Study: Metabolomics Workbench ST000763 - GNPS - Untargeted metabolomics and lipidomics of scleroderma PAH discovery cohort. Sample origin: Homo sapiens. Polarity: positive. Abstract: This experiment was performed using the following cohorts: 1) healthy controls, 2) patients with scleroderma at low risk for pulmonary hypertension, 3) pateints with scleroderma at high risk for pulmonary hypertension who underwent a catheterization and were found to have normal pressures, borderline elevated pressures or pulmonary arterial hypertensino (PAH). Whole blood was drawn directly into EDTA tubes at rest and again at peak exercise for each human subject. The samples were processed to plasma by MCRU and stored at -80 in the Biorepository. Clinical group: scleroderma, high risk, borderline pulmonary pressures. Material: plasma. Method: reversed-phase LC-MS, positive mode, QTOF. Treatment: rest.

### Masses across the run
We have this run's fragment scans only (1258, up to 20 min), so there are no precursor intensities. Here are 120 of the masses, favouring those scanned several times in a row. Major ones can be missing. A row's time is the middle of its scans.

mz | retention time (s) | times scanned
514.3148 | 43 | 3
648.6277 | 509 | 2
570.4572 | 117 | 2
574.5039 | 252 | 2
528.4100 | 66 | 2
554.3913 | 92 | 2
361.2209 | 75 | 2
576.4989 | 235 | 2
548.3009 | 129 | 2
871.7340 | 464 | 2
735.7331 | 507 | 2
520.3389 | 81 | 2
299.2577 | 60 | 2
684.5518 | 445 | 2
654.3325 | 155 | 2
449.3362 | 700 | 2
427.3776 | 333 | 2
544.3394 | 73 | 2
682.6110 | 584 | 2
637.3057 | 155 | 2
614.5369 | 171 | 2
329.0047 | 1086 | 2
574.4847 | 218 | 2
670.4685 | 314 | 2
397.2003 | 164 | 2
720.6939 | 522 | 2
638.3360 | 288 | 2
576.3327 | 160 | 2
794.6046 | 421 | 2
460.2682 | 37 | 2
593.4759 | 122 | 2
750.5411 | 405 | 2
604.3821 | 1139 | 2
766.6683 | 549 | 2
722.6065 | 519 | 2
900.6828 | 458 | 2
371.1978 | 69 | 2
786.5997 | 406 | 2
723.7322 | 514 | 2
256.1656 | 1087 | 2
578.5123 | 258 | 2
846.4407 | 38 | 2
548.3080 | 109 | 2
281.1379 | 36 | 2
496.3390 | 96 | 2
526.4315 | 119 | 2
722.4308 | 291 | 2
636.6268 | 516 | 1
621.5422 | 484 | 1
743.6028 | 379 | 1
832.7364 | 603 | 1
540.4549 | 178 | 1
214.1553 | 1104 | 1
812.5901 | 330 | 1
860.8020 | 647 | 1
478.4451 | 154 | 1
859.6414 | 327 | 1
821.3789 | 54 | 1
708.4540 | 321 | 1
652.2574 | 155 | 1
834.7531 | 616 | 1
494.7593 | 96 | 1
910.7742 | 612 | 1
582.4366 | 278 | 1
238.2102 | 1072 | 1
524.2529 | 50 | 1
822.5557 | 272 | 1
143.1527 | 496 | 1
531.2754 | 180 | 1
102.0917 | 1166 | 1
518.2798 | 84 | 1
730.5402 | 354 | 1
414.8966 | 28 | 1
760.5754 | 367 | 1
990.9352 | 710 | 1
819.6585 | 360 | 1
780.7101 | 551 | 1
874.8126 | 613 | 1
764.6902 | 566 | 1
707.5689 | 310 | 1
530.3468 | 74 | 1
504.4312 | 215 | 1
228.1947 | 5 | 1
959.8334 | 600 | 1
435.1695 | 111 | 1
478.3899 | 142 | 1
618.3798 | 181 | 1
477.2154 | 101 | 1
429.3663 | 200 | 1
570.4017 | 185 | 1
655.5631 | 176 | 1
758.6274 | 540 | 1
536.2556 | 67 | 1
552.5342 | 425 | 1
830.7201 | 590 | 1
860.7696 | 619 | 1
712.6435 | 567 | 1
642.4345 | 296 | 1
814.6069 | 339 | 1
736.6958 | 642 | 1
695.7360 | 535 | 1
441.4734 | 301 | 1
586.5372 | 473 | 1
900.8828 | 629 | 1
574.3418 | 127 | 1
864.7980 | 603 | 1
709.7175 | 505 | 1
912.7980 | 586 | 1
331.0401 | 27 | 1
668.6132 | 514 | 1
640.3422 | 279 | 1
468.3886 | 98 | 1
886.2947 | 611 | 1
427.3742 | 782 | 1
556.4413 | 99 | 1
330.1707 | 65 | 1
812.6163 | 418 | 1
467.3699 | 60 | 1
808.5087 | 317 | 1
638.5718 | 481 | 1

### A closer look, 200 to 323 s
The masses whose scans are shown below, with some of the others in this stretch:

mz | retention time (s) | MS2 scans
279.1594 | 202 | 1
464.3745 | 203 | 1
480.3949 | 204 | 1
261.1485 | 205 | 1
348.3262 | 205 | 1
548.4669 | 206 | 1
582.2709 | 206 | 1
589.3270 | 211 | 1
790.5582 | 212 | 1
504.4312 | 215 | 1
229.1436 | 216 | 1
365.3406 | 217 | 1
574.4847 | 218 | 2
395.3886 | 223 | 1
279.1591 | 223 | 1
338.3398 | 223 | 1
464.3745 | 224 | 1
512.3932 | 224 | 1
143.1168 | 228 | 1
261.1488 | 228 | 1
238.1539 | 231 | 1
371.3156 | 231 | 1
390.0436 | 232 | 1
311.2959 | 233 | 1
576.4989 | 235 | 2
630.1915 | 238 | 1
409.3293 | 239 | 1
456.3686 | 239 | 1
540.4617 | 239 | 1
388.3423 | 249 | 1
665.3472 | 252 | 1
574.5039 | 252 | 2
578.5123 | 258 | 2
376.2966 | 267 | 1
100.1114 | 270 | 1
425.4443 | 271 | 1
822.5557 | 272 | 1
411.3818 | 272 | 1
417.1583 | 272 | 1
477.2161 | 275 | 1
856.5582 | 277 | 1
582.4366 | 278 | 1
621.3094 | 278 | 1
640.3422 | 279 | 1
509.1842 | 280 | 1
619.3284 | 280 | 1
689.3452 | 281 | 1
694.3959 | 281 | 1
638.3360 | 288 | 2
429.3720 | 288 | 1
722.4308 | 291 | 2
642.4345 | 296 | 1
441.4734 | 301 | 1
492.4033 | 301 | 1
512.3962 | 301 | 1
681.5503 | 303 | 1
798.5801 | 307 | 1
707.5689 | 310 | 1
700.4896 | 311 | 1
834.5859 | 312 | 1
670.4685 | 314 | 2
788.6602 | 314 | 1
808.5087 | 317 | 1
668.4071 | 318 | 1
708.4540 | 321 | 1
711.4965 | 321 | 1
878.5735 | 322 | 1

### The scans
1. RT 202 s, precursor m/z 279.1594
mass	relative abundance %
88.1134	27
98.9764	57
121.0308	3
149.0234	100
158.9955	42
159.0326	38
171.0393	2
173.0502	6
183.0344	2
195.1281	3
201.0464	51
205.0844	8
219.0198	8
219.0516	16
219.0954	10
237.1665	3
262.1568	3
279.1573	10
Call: Best ion formula, uncertain: C16H23O4+. Possibly formed in the source.

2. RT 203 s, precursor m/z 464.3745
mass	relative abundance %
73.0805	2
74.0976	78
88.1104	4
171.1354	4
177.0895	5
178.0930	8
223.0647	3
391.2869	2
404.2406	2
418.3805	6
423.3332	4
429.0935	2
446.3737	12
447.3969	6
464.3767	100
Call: Best ion formula, uncertain: C28H50NO4+. A better scan would help confirm this.
Fragment ions:
74.0976 C4H12N+
464.3767 C28H50NO4+ (precursor)

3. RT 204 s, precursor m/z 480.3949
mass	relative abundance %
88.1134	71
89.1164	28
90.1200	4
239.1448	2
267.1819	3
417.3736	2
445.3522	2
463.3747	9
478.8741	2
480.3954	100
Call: Best ion formula, uncertain: C29H52NO4+. The selected precursor is its M+2 isotope peak.

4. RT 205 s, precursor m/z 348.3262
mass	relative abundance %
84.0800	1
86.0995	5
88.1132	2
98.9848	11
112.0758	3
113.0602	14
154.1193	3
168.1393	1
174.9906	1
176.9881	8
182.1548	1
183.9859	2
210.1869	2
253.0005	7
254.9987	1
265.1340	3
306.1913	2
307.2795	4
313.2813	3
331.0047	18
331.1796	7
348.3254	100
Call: By mass alone: 168.1393 C10H18NO+, 113.0602 C6H9O2+, 88.1132 C5H14N+, 84.0800 C5H10N+.

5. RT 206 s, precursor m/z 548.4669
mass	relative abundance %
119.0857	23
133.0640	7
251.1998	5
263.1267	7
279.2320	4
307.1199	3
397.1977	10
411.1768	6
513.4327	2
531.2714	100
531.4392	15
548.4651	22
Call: Losses from the precursor: NH3 to 531.4392. By mass alone: 119.0857 C9H11+.

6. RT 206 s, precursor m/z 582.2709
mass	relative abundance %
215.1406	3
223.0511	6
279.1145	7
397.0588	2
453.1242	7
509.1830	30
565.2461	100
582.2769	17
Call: Best ion formula, uncertain: C29H46NO7P2+.
Fragment ions:
279.1145 C15H20O3P+
453.1242 C21H27O7P2+
509.1830 C25H35O7P2+
565.2461 C29H43O7P2+
582.2769 C29H46NO7P2+ (precursor)

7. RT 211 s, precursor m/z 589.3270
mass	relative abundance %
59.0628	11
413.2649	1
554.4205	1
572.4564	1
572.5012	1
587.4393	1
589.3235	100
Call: Best ion formula, uncertain: C35H45N2O6+. This ion alone may not settle the call.

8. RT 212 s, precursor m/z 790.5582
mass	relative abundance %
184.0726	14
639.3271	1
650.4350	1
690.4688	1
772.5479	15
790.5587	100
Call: Best ion formula, uncertain: C42H81NO10P+.
Fragment ions:
184.0726 C5H15NO4P+
650.4350 C33H65NO9P+
690.4688 C36H69NO9P+
772.5479 C42H79NO9P+
790.5587 C42H81NO10P+ (precursor)

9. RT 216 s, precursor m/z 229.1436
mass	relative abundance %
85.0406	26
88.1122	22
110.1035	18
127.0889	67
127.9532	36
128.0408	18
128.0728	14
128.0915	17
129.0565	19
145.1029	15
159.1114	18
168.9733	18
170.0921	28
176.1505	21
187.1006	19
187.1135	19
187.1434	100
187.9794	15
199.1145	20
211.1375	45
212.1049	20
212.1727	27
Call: Best ion formula, uncertain: C12H21O4+. This spectrum alone may not be enough to confirm it.

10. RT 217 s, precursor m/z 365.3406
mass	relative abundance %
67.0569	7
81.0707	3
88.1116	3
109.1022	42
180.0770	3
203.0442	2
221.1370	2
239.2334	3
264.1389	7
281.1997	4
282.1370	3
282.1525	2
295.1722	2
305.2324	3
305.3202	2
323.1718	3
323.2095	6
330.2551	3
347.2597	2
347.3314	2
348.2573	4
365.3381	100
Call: Ranked ion formulas (unconfirmed): C24H45O2+, score 0.46. By mass alone: 109.1022 C8H13+, 88.1116 C5H14N+, 81.0707 C6H9+.

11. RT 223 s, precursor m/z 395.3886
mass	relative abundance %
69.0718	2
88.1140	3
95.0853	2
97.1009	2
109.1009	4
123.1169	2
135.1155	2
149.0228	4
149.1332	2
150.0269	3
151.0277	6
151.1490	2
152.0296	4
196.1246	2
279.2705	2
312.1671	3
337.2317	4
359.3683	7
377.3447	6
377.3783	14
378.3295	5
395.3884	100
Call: Best ion formula, uncertain: C26H51O2+.

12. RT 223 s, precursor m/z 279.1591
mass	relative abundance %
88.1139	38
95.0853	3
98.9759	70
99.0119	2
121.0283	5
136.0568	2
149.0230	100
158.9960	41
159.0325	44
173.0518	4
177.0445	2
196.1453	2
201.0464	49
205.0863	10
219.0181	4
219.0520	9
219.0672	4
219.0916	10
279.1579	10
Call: Reads as calcium adduct ion (CaC10H27N2O4+).

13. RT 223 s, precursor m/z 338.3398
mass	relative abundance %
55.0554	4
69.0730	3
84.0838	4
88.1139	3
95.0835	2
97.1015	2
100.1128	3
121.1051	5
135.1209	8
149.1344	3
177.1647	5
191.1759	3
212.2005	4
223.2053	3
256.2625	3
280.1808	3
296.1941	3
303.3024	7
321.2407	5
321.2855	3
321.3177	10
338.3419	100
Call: Composition C22H44NO+; not identified further.

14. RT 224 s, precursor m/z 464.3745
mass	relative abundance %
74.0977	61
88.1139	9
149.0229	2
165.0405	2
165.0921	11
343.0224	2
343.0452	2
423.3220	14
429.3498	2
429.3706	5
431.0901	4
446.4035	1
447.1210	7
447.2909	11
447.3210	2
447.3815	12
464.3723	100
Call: Best ion formula, uncertain: C28H50NO4+. A better scan would help confirm this.

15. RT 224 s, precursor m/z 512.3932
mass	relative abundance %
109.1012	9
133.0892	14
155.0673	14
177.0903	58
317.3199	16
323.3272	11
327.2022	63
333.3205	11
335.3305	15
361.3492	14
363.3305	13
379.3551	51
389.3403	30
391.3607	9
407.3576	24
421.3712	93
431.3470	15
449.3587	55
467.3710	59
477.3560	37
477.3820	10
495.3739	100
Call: Best ion formula, uncertain: C29H54NO6+.

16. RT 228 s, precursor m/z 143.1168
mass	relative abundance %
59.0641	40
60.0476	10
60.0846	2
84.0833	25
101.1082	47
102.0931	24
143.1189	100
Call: Best ion formula, uncertain: C7H15N2O+. This spectrum alone may not be enough to confirm it.

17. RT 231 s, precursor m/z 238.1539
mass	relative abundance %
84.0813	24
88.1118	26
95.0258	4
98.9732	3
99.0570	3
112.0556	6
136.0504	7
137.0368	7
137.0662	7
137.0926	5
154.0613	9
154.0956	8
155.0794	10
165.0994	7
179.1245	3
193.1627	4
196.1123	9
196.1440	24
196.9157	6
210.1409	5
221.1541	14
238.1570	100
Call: Ranked ion formulas (unconfirmed): C12H20N3O2+, score 0.23. Losses from the precursor: C2H2O to 196.1440. By mass alone: 88.1118 C5H14N+, 84.0813 C5H10N+. Possible markers: 84.0813 (lysine or pipecolate immonium).

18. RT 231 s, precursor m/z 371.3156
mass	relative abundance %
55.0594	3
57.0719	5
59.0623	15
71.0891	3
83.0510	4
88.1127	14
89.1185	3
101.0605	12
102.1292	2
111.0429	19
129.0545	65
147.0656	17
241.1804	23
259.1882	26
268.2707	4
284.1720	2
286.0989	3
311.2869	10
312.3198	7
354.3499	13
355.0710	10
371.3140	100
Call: Likely formula C22H42O4 ([M+H]+, ion C22H43O4+). Likely class: Fatty Acyls. A better scan would help confirm this.
Fragment ions:
101.0605 C5H9O2+
129.0545 C6H9O3+
147.0656 C6H11O4+
241.1804 C14H25O3+
371.3140 C22H43O4+ (precursor)

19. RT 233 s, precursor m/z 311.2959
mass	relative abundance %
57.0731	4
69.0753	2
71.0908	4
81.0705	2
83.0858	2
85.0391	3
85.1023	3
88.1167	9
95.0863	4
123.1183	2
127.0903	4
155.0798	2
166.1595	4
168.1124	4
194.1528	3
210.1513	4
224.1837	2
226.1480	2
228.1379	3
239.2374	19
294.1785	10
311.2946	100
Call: Composition C20H39O2+; not identified further. A better scan would help confirm this.

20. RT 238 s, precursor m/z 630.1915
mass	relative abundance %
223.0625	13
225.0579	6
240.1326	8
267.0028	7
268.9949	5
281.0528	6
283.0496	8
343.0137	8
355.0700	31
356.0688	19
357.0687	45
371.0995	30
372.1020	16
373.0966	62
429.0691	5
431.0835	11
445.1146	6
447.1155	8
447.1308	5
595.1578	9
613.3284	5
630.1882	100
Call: Losses from the precursor: H2O + NH3 to 595.1578.

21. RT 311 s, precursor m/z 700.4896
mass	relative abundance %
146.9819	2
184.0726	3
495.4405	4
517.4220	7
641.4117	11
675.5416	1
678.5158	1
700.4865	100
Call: Tentatively the lipid PC 28:0 (C36H72NO8P, [M+Na]+).
Fragment ions:
146.9819 C2H5NaO4P+
641.4117 C33H63NaO8P+
700.4865 C36H72NNaO8P+ (precursor)

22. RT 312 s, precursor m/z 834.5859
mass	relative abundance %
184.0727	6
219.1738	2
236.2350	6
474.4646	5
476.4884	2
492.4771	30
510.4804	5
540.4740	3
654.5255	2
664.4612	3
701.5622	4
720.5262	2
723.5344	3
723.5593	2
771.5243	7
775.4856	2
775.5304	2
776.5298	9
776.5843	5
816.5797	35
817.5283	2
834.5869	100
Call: Losses from the precursor: H2O to 816.5797, C12H20O10 to 510.4804.

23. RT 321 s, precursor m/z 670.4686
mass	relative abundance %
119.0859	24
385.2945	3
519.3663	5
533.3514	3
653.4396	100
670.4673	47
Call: Likely formula C40H60O7 ([M+NH4]+, ion C40H64NO7+).
Fragment ions:
119.0859 C9H11+
519.3663 C31H51O6+
653.4396 C40H61O7+
670.4673 C40H64NO7+ (precursor)

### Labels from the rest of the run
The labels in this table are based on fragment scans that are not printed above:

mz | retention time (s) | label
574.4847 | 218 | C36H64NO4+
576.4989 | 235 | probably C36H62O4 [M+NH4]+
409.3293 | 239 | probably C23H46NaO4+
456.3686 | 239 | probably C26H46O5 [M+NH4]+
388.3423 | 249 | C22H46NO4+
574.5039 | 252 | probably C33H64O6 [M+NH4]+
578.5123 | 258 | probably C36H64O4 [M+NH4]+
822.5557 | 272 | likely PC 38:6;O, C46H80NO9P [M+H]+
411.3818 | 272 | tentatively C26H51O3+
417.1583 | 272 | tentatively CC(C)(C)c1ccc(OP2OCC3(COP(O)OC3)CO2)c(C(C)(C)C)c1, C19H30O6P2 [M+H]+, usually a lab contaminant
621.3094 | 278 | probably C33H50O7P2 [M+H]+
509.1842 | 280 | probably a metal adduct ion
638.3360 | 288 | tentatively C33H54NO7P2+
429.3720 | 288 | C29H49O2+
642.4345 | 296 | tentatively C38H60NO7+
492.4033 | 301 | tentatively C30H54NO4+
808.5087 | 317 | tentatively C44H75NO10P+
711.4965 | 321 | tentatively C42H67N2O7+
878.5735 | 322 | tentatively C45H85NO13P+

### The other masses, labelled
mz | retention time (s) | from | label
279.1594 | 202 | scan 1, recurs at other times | tentatively C16H23O4+ (perhaps background, or a peak's tail)
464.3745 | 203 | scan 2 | tentatively C28H50NO4+
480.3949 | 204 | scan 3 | perhaps an isotope peak of C29H52NO4+
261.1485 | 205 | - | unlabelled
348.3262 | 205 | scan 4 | unlabelled
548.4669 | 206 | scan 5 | unlabelled
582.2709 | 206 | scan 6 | tentatively C29H46NO7P2+
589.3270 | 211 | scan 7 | tentatively C35H45N2O6+
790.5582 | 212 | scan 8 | tentatively C42H81NO10P+
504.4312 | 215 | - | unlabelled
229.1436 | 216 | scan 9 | tentatively C12H21O4+
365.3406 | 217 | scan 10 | unlabelled
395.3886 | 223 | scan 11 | tentatively C26H51O2+
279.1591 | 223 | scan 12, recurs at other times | probably a calcium adduct ion (perhaps background, or a peak's tail)
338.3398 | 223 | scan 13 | probably C22H44NO+
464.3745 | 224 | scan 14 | tentatively C28H50NO4+
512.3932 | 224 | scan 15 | tentatively C29H54NO6+
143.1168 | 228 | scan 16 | tentatively C7H15N2O+
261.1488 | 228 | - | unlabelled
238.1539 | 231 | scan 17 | unlabelled
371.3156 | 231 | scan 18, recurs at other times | probably C22H42O4 [M+H]+ (perhaps background, or a peak's tail)
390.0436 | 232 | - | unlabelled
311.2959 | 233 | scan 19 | probably C20H39O2+
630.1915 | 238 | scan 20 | unlabelled
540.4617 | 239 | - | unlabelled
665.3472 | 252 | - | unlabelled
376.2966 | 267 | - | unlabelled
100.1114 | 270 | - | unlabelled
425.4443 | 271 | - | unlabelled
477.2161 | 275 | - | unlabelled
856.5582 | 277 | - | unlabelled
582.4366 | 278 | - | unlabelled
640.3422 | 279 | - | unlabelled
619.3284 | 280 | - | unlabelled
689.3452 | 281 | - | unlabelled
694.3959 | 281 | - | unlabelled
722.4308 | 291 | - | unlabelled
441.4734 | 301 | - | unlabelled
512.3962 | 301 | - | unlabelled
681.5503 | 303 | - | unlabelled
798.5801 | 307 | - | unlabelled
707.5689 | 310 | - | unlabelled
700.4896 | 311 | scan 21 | tentatively PC 28:0, C36H72NO8P [M+Na]+
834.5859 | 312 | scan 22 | unlabelled
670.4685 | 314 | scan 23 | probably C40H60O7 [M+NH4]+
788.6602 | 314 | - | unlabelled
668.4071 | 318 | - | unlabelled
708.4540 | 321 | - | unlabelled